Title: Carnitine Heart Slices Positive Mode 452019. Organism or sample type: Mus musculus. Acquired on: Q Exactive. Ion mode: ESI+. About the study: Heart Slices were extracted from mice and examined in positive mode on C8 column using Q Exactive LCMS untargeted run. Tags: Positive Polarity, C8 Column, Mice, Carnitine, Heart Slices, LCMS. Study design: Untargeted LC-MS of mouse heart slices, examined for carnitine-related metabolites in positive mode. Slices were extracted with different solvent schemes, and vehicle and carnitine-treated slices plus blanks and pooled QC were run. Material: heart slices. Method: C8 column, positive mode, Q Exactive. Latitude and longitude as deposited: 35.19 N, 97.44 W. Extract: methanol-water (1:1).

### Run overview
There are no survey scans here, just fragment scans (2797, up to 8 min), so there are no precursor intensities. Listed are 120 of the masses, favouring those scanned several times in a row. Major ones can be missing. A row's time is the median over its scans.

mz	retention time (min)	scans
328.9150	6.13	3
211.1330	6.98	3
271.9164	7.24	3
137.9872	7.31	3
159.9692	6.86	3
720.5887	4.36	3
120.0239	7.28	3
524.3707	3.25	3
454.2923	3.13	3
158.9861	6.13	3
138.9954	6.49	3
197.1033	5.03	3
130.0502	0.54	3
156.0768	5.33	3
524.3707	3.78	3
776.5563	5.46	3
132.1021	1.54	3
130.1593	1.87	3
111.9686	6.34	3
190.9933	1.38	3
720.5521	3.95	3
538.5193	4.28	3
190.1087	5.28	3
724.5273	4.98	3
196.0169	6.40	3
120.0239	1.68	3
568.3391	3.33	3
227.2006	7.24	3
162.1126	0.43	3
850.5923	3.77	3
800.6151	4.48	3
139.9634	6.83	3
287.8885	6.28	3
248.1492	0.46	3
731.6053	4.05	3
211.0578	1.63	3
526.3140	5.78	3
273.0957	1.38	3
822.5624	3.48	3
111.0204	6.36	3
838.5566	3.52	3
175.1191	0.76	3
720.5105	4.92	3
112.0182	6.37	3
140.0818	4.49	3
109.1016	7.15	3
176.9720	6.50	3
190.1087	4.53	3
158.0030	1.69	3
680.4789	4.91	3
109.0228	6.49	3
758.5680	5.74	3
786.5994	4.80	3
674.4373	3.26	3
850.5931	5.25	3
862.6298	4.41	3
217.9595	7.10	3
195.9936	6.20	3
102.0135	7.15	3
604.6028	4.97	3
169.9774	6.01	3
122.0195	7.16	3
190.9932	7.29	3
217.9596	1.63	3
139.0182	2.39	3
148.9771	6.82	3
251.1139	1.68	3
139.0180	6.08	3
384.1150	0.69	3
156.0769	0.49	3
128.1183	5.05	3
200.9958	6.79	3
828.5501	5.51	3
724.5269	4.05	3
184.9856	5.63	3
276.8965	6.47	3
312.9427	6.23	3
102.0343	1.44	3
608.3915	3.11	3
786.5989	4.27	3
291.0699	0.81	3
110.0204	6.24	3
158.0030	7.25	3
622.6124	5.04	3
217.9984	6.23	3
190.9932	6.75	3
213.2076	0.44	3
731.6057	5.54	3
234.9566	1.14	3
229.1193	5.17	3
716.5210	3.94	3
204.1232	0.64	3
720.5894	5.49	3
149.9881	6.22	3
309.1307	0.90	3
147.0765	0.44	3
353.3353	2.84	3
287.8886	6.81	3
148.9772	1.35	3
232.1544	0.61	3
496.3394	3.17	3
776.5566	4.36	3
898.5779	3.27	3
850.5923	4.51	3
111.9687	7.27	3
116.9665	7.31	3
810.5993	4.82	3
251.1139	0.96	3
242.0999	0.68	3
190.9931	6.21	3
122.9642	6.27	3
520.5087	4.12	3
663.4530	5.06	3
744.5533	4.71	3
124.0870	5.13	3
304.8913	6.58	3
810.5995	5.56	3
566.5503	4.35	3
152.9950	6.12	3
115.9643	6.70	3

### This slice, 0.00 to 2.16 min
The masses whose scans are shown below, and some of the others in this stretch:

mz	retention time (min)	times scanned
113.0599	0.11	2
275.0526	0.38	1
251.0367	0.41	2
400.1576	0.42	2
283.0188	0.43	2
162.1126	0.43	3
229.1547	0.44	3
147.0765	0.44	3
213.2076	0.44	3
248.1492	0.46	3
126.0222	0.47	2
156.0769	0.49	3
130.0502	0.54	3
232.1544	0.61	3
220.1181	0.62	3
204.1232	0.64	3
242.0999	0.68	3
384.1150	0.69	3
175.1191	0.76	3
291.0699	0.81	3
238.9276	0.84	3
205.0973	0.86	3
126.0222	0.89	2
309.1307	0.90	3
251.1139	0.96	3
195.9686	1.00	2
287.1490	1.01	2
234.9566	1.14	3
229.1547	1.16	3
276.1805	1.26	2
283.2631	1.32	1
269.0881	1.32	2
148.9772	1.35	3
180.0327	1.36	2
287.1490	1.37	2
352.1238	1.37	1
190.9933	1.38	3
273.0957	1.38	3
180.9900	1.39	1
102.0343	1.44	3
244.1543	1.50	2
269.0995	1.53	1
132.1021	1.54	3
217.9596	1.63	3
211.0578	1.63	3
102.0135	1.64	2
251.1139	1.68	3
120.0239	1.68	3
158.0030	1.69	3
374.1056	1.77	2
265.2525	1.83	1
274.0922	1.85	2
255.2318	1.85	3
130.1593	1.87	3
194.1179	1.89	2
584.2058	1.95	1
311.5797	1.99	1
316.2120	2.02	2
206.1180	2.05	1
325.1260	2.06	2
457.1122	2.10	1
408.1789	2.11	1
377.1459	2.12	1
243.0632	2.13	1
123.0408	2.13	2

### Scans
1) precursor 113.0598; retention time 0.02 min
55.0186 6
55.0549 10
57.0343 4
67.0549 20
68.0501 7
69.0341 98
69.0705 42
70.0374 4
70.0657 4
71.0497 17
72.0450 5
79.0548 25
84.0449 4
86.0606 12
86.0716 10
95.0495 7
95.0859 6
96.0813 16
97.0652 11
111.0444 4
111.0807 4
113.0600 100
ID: Best ion formula, uncertain: C6H9O2+.
Assigned peaks:
- m/z 55.0186 C3H3O+ (C3H6O lost)
- m/z 55.0549 C4H7+ (C2H2O2 lost)
- m/z 67.0549 C5H7+ (CH2O2 lost)
- m/z 69.0341 C4H5O+ (C2H4O lost)
- m/z 69.0705 C5H9+ (CO2 lost)
- m/z 71.0497 C4H7O+ (C2H2O lost)
- m/z 95.0495 C6H7O+ (H2O lost)
- m/z 113.0600 C6H9O2+ precursor

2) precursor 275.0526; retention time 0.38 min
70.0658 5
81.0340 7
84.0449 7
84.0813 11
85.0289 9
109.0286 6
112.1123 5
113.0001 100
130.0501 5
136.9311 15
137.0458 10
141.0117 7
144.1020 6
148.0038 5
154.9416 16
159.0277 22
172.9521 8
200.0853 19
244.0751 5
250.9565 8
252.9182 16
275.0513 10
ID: Neutral losses: C6H10O5 to 113.0001. Small ions: 109.0286 C6H5O2+, 85.0289 C4H5O2+, 84.0813 C5H10N+, 84.0449 C4H6NO+, 81.0340 C5H5O+.

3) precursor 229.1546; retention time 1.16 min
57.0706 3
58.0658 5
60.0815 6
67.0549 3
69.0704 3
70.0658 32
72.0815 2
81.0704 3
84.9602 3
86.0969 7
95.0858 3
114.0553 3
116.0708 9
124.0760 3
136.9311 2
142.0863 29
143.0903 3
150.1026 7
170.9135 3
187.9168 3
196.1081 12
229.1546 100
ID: The ion is C11H21N2O3+.
Assigned peaks:
- m/z 57.0706 C4H9+
- m/z 58.0658 C3H8N+
- m/z 60.0815 C3H10N+
- m/z 67.0549 C5H7+
- m/z 69.0704 C5H9+
- m/z 70.0658 C4H8N+
- m/z 72.0815 C4H10N+
- m/z 81.0704 C6H9+
- m/z 86.0969 C5H12N+
- m/z 95.0858 C7H11+
- m/z 114.0553 C5H8NO2+
- m/z 116.0708 C5H10NO2+
- m/z 124.0760 C7H10NO+
- m/z 142.0863 C7H12NO2+ (C4H9NO lost)
- m/z 229.1546 C11H21N2O3+ precursor

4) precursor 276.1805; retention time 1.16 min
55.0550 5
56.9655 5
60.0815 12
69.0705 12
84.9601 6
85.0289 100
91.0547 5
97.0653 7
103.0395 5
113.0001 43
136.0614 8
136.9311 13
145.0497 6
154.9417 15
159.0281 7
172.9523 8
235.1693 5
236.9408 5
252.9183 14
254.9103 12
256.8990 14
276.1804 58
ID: CAR 6:0;O, C13H25NO5, [M+H]+; acylcarnitine by its class-specific fragments.
Assigned peaks:
- m/z 55.0550 C4H7+
- m/z 60.0815 C3H10N+
- m/z 69.0705 C5H9+
- m/z 85.0289 C4H5O2+
- m/z 91.0547 C7H7+
- m/z 97.0653 C6H9O+
- m/z 103.0395 C4H7O3+
- m/z 136.0614 C4H10NO4+
- m/z 145.0497 C6H9O4+
- m/z 276.1804 C13H26NO5+ precursor

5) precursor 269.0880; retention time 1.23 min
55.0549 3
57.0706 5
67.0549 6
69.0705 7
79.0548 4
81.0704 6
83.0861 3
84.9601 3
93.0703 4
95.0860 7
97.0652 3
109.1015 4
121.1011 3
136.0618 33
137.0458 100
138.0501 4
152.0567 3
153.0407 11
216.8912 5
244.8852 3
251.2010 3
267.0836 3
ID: C10H13N4O5+; most likely C10H12N4O5 as [M+H]+. No structure assigned.
Chance of each structure for C10H12N4O5 [M+H]+:
- Inosine, O=c1nc[nH]c2c1ncn2C1OC(CO)C(O)C1O (40%)
- Allopurinol riboside, OCC1OC(n2ncc3c(O)ncnc32)C(O)C1O (14%)
- none of these (46%)
Assigned peaks:
- m/z 57.0706 C4H9+
- m/z 67.0549 C5H7+
- m/z 69.0705 C5H9+
- m/z 81.0704 C6H9+
- m/z 95.0860 C7H11+
- m/z 136.0618 C4H10NO4+
- m/z 137.0458 C5H5N4O+
- m/z 153.0407 C5H5N4O2+

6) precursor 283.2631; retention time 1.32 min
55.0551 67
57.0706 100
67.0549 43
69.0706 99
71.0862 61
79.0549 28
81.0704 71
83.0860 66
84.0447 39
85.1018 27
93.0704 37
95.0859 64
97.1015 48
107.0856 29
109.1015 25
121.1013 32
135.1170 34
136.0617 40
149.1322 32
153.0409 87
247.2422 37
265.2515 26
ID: The ion is C18H35O2+.
Assigned peaks:
- m/z 55.0551 C4H7+
- m/z 57.0706 C4H9+
- m/z 67.0549 C5H7+
- m/z 69.0706 C5H9+
- m/z 71.0862 C5H11+
- m/z 79.0549 C6H7+
- m/z 81.0704 C6H9+
- m/z 83.0860 C6H11+
- m/z 85.1018 C6H13+
- m/z 93.0704 C7H9+
- m/z 95.0859 C7H11+
- m/z 97.1015 C7H13+
- m/z 107.0856 C8H11+
- m/z 109.1015 C8H13+
- m/z 121.1013 C9H13+
- m/z 135.1170 C10H15+
- m/z 149.1322 C11H17+
- m/z 247.2422 C18H31+ (2 H2O lost)

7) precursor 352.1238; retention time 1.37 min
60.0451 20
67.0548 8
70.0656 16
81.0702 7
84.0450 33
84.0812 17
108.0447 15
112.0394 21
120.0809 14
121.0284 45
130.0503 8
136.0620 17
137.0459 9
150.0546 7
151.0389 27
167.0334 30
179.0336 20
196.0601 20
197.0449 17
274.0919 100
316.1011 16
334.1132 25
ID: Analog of Aceneuramic acid (CC(=O)NC(C(O)CC(=O)C(=O)O)C(O)C(O)C(O)CO); mass difference +42.0106, +C2H2O. 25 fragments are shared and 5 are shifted. So [M+H]+ of C13H21NO10. Treat the relationship as a lead only.
Assigned peaks:
- m/z 60.0451 C2H6NO+
- m/z 67.0548 C5H7+
- m/z 84.0450 C4H6NO+
- m/z 108.0447 C6H6NO+
- m/z 112.0394 C5H6NO2+
- m/z 121.0284 C7H5O2+
- m/z 130.0503 C5H8NO3+
- m/z 150.0546 C8H8NO2+
- m/z 151.0389 C8H7O3+
- m/z 179.0336 C9H7O4+
- m/z 274.0919 C11H16NO7+ (C2H6O3 lost)
- m/z 334.1132 C13H20NO9+ (H2O lost)

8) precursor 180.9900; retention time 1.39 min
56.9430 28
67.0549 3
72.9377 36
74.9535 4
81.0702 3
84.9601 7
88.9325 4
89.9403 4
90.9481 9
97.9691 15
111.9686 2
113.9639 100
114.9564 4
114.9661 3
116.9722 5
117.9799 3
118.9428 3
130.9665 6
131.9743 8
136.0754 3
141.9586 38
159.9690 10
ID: Reads as inorganic or metal-containing ion.

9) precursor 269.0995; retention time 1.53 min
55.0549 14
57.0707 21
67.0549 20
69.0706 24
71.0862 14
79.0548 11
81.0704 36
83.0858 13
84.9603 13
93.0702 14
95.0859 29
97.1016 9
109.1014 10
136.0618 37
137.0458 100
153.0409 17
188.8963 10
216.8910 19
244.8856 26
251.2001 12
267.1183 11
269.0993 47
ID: Small ions: 109.1014 C8H13+, 97.1016 C7H13+, 95.0859 C7H11+, 93.0702 C7H9+, 83.0858 C6H11+, 81.0704 C6H9+, 79.0548 C6H7+, 71.0862 C5H11+, 69.0706 C5H9+, 67.0549 C5H7+, 57.0707 C4H9+, 55.0549 C4H7+.

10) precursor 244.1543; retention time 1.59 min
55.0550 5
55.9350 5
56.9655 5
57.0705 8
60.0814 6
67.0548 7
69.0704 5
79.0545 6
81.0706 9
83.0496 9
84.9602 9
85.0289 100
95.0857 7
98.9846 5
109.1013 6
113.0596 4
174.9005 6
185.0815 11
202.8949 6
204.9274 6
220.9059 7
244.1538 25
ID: Fragments are those of a acylcarnitine. Mass fits CAR 5:1, C12H21NO4, as [M+H]+.
Assigned peaks:
- m/z 55.0550 C4H7+
- m/z 57.0705 C4H9+
- m/z 60.0814 C3H10N+
- m/z 67.0548 C5H7+
- m/z 69.0704 C5H9+
- m/z 79.0545 C6H7+
- m/z 81.0706 C6H9+
- m/z 83.0496 C5H7O+
- m/z 85.0289 C4H5O2+
- m/z 95.0857 C7H11+
- m/z 109.1013 C8H13+
- m/z 113.0596 C6H9O2+
- m/z 185.0815 C9H13O4+ (C3H9N lost)
- m/z 244.1538 C12H22NO4+ precursor

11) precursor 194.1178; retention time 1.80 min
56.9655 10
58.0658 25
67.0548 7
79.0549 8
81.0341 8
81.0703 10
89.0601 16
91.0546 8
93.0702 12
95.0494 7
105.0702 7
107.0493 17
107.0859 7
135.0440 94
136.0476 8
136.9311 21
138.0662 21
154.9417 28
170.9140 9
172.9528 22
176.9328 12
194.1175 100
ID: The ion is C11H16NO2+.
Assigned peaks:
- m/z 58.0658 C3H8N+
- m/z 67.0548 C5H7+
- m/z 79.0549 C6H7+
- m/z 81.0341 C5H5O+
- m/z 81.0703 C6H9+
- m/z 91.0546 C7H7+
- m/z 93.0702 C7H9+
- m/z 95.0494 C6H7O+ (C5H9NO lost)
- m/z 105.0702 C8H9+ (C3H7NO2 lost)
- m/z 107.0493 C7H7O+ (C4H9NO lost)
- m/z 107.0859 C8H11+ (C3H5NO2 lost)
- m/z 135.0440 C8H7O2+ (C3H9N lost)
- m/z 194.1175 C11H16NO2+ precursor

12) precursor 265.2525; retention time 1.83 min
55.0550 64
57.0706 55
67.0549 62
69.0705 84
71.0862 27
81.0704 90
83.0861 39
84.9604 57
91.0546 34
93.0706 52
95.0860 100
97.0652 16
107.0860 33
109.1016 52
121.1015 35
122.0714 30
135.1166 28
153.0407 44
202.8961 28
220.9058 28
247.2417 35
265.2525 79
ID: The ion is best explained as C18H33O+.
Assigned peaks:
- m/z 55.0550 C4H7+
- m/z 57.0706 C4H9+
- m/z 67.0549 C5H7+
- m/z 69.0705 C5H9+
- m/z 71.0862 C5H11+
- m/z 81.0704 C6H9+
- m/z 83.0861 C6H11+
- m/z 91.0546 C7H7+
- m/z 93.0706 C7H9+
- m/z 95.0860 C7H11+
- m/z 97.0652 C6H9O+
- m/z 107.0860 C8H11+
- m/z 109.1016 C8H13+
- m/z 121.1015 C9H13+
- m/z 135.1166 C10H15+
- m/z 265.2525 C18H33O+ precursor

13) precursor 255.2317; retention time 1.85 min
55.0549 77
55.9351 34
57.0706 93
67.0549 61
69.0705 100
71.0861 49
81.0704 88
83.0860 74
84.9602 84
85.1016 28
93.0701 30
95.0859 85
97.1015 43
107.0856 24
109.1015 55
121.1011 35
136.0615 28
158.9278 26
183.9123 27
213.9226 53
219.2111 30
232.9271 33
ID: The ion is C16H31O2+.
Assigned peaks:
- m/z 55.0549 C4H7+
- m/z 57.0706 C4H9+
- m/z 67.0549 C5H7+
- m/z 69.0705 C5H9+
- m/z 71.0861 C5H11+
- m/z 81.0704 C6H9+
- m/z 83.0860 C6H11+
- m/z 85.1016 C6H13+
- m/z 93.0701 C7H9+
- m/z 95.0859 C7H11+
- m/z 97.1015 C7H13+
- m/z 107.0856 C8H11+
- m/z 109.1015 C8H13+
- m/z 121.1011 C9H13+
- m/z 219.2111 C16H27+ (2 H2O lost)

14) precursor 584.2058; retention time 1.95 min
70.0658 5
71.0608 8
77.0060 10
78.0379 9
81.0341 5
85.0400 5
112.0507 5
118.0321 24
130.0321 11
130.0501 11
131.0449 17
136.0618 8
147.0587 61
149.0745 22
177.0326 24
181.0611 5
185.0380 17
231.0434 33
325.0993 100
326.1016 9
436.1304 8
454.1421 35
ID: C21H38N5O10S2+; most likely C21H37N5O10S2 as [M+H]+. No structure assigned.
Chance of each structure for C21H37N5O10S2 [M+H]+:
- CC(C)(CO)C(O)C(=O)NCCC(=O)NCCSSCC(NC(=O)CCC(N)C(=O)O)C(=O)NCC(=O)O (in silico) (23%)
- none of these (77%)
Assigned peaks:
- m/z 70.0658 C4H8N+
- m/z 71.0608 C3H7N2+
- m/z 77.0060 C2H5OS+
- m/z 78.0379 C2H8NS+
- m/z 81.0341 C5H5O+
- m/z 85.0400 C3H5N2O+
- m/z 112.0507 C4H6N3O+
- m/z 118.0321 C4H8NOS+
- m/z 130.0321 C5H8NOS+
- m/z 130.0501 C5H8NO3+
- m/z 131.0449 C4H7N2O3+
- m/z 147.0587 C5H11N2OS+
- m/z 149.0745 C5H13N2OS+
- m/z 181.0611 C8H9N2O3+
- m/z 185.0380 C7H9N2O2S+
- m/z 325.0993 C9H17N4O9+

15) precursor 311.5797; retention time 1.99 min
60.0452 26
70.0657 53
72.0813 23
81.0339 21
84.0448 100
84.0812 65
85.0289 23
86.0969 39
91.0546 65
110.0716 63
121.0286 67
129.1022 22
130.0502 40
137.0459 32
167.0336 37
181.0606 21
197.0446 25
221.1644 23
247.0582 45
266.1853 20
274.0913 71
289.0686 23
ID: Small ions: 110.0716 C5H8N3+, 91.0546 C7H7+, 86.0969 C5H12N+, 85.0289 C4H5O2+, 84.0812 C5H10N+, 84.0448 C4H6NO+, 81.0339 C5H5O+, 72.0813 C4H10N+, 70.0657 C4H8N+, 60.0452 C2H6NO+. Often a marker: 110.0716 (histidine immonium), 91.0546 (benzyl or tropylium), 86.0969 (leucine or isoleucine immonium); isomers are possible.

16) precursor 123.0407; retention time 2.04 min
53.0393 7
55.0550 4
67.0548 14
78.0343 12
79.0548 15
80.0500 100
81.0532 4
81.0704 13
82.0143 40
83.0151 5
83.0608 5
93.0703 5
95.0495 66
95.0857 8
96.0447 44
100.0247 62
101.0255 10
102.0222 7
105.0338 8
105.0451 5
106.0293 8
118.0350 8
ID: Likely magnesium adduct ion: MgC4H7N2O+.

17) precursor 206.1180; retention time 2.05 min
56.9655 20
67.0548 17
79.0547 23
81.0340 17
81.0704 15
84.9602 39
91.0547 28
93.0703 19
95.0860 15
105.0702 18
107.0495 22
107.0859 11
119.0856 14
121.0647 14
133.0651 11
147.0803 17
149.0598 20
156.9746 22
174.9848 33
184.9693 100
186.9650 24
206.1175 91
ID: Best ion formula, uncertain: C12H16NO2+. This scan alone may not settle the call.
Assigned peaks:
- m/z 67.0548 C5H7+
- m/z 79.0547 C6H7+
- m/z 81.0340 C5H5O+
- m/z 81.0704 C6H9+
- m/z 91.0547 C7H7+
- m/z 93.0703 C7H9+
- m/z 95.0860 C7H11+
- m/z 105.0702 C8H9+
- m/z 107.0495 C7H7O+ (C5H9NO lost)
- m/z 107.0859 C8H11+ (C4H5NO2 lost)
- m/z 119.0856 C9H11+ (C3H5NO2 lost)
- m/z 121.0647 C8H9O+ (C4H7NO lost)
- m/z 133.0651 C9H9O+ (C3H7NO lost)
- m/z 147.0803 C10H11O+ (C2H5NO lost)
- m/z 149.0598 C9H9O2+ (C3H7N lost)
- m/z 206.1175 C12H16NO2+ precursor

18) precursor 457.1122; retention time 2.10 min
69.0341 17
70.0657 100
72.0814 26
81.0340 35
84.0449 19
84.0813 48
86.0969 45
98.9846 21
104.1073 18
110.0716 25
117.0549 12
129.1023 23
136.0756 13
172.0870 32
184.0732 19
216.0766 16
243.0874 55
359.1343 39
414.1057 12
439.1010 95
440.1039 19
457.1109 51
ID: [M+H]+ of C17H21N4O9P. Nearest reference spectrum flavin mononucleotide, Cc1cc2nc3c(=O)[nH]c(=O)nc-3n(CC(O)C(O)C(O)COP(=O)(O)O)c2cc1C; the fit is partial, so an isomer is as likely. Compound class: Nucleosides, nucleotides, and analogues / Flavin nucleotides.
Assigned peaks:
- m/z 69.0341 C4H5O+
- m/z 70.0657 C4H8N+
- m/z 72.0814 C4H10N+
- m/z 81.0340 C5H5O+
- m/z 84.0813 C5H10N+
- m/z 98.9846 H4O4P+
- m/z 117.0549 C5H9O3+
- m/z 172.0870 C10H10N3+
- m/z 243.0874 C11H15O6+
- m/z 414.1057 C16H21N3O8P+ (HNCO lost)
- m/z 439.1010 C17H20N4O8P+ (H2O lost)
- m/z 457.1109 C17H22N4O9P+ precursor

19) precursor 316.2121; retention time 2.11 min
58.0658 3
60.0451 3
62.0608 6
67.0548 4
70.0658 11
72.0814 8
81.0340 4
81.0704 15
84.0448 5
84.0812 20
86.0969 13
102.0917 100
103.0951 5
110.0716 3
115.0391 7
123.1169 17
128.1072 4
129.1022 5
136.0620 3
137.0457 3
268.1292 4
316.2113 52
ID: C16H30NO5+; most likely C16H29NO5 as [M+H]+. No structure assigned. Likely class: Fatty Acyls.
Chance of each structure for C16H29NO5 [M+H]+:
- COC(=O)CCC(=O)OCCN1C(C)(C)CC(O)CC1(C)C (10%)
- CC1(C)CC(OC(=O)CCCC(=O)O)CC(C)(C)N1CCO (in silico) (4%)
- COC(=O)CCC(=O)OC1CC(C)(C)N(CCO)C(C)(C)C1 (in silico) (4%)
- none of these (82%)
Assigned peaks:
- m/z 62.0608 C2H8NO+
- m/z 70.0658 C4H8N+
- m/z 72.0814 C4H10N+
- m/z 81.0704 C6H9+
- m/z 84.0448 C4H6NO+
- m/z 84.0812 C5H10N+
- m/z 86.0969 C5H12N+
- m/z 102.0917 C5H12NO+
- m/z 115.0391 C5H7O3+
- m/z 123.1169 C9H15+
- m/z 128.1072 C7H14NO+
- m/z 316.2113 C16H30NO5+ precursor

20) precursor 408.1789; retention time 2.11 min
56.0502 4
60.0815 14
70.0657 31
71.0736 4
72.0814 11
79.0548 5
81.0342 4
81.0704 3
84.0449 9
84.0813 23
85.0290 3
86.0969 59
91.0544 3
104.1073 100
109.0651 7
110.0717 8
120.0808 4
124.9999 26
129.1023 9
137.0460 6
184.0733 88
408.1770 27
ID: Ion C17H23FN7O4+; neutral C17H22FN7O4, RDBE 10; structure open.
Assigned peaks:
- m/z 56.0502 C3H6N+
- m/z 60.0815 C3H10N+
- m/z 70.0657 C4H8N+
- m/z 72.0814 C4H10N+
- m/z 84.0449 C4H6NO+
- m/z 84.0813 C5H10N+
- m/z 86.0969 C5H12N+
- m/z 104.1073 C5H14NO+
- m/z 109.0651 C7H9O+
- m/z 110.0717 C5H8N3+
- m/z 129.1023 C6H13N2O+
- m/z 137.0460 C5H5N4O+
- m/z 408.1770 C17H23FN7O4+ precursor

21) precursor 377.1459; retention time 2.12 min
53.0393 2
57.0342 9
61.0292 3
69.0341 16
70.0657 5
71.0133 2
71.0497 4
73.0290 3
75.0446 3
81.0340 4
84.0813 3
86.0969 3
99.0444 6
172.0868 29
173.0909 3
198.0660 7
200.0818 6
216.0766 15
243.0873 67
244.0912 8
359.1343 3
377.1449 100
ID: Putatively Riboflavin (C17H20N4O6, [M+H]+): Cc1cc2nc3c(=O)[nH]c(=O)nc-3n(CC(O)C(O)C(O)CO)c2cc1C. Class: Organoheterocyclic compounds > Pteridines and derivatives.
Assigned peaks:
- m/z 53.0393 C4H5+
- m/z 57.0342 C3H5O+
- m/z 61.0292 C2H5O2+
- m/z 69.0341 C4H5O+
- m/z 71.0133 C3H3O2+
- m/z 71.0497 C4H7O+
- m/z 73.0290 C3H5O2+
- m/z 75.0446 C3H7O2+
- m/z 81.0340 C5H5O+
- m/z 99.0444 C5H7O2+
- m/z 172.0868 C10H10N3+
- m/z 198.0660 C11H8N3O+
- m/z 200.0818 C11H10N3O+
- m/z 216.0766 C11H10N3O2+
- m/z 243.0873 C11H15O6+
- m/z 377.1449 C17H21N4O6+ precursor

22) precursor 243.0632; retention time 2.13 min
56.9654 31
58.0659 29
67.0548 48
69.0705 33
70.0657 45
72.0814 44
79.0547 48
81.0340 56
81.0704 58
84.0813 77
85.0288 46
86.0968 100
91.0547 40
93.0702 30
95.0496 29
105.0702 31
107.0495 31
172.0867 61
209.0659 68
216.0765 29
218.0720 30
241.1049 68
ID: Small ions: 107.0495 C7H7O+, 105.0702 C8H9+, 95.0496 C6H7O+, 93.0702 C7H9+, 91.0547 C7H7+, 86.0968 C5H12N+, 85.0288 C4H5O2+, 84.0813 C5H10N+, 81.0704 C6H9+, 81.0340 C5H5O+, 79.0547 C6H7+, 72.0814 C4H10N+, 70.0657 C4H8N+, 69.0705 C5H9+, 67.0548 C5H7+, 58.0659 C3H8N+. Often a marker: 91.0547 (benzyl or tropylium), 86.0968 (leucine or isoleucine immonium), 84.0813 (lysine or pipecolate immonium); isomers are possible.

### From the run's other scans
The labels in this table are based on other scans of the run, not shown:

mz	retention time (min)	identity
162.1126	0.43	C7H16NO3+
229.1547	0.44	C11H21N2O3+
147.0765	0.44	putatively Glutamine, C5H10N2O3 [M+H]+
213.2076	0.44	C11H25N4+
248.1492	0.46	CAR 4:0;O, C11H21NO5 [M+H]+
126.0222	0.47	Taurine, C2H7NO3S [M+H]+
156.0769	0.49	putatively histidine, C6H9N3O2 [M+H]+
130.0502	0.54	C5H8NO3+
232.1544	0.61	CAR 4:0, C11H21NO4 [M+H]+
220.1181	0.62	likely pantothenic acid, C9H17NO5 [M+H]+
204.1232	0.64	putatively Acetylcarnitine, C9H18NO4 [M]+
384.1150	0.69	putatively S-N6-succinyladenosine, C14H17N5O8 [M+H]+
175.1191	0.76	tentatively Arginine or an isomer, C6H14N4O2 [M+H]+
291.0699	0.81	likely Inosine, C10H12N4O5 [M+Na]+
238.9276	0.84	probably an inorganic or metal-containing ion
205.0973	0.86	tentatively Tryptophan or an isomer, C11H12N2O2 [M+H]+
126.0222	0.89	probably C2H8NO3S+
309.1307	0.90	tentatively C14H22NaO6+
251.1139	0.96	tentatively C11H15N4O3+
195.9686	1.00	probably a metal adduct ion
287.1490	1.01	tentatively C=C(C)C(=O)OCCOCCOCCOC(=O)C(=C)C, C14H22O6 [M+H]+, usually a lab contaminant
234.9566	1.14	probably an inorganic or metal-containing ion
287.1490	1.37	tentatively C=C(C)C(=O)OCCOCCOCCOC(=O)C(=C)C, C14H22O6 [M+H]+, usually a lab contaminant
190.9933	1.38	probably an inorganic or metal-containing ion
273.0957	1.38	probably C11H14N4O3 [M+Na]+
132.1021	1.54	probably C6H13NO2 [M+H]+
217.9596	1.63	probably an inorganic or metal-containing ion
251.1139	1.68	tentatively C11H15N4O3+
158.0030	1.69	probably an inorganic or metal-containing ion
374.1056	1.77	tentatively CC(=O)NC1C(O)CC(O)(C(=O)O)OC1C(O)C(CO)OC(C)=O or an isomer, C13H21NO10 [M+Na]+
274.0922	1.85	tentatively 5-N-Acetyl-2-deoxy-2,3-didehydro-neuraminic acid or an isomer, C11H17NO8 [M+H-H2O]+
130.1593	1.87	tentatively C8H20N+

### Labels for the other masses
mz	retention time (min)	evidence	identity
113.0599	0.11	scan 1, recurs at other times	tentatively C6H9O2+ (perhaps background, or a peak's tail)
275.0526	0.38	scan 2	unassigned
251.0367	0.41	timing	probably [2M+H]+ of the molecule that gives 126.0222 (Taurine)
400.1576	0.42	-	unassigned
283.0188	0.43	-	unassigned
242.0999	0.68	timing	probably [M+Na]+ of the molecule that gives 220.1181 (likely pantothenic acid)
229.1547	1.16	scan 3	C11H21N2O3+
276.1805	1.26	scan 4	CAR 6:0;O, C13H25NO5 [M+H]+
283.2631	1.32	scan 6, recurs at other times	C18H35O2+ (perhaps background, or a peak's tail)
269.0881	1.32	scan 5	probably C10H12N4O5 [M+H]+
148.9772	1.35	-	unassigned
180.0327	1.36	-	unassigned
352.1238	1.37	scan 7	probably C13H21NO10 [M+H]+
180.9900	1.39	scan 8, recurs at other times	probably an inorganic or metal-containing ion (perhaps background, or a peak's tail)
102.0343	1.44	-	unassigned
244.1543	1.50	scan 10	CAR 5:1, C12H21NO4 [M+H]+
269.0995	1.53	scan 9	unassigned
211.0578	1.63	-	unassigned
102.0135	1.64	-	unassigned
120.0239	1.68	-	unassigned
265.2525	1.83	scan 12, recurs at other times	C18H33O+ (perhaps background, or a peak's tail)
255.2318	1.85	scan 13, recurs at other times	C16H31O2+ (perhaps background, or a peak's tail)
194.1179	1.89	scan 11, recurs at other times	C11H16NO2+ (perhaps background, or a peak's tail)
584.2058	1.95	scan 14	probably C21H37N5O10S2 [M+H]+
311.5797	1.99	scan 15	unassigned
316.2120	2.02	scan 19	probably C16H29NO5 [M+H]+
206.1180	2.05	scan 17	tentatively C12H16NO2+
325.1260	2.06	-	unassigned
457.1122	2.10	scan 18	tentatively flavin mononucleotide or an isomer, C17H21N4O9P [M+H]+
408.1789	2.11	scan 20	C17H23FN7O4+
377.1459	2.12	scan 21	putatively Riboflavin, C17H20N4O6 [M+H]+
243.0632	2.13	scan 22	unassigned
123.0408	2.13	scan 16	probably a magnesium adduct ion

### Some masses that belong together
- At 0.47 min, 2 masses probably come from one molecule, Taurine (C2H7NO3S): 126.0222 [M+H]+ and 251.0367 [2M+H]+.
- At 0.62 min, 2 masses probably come from one molecule, likely pantothenic acid (C9H17NO5): 220.1181 [M+H]+ and 242.0999 [M+Na]+.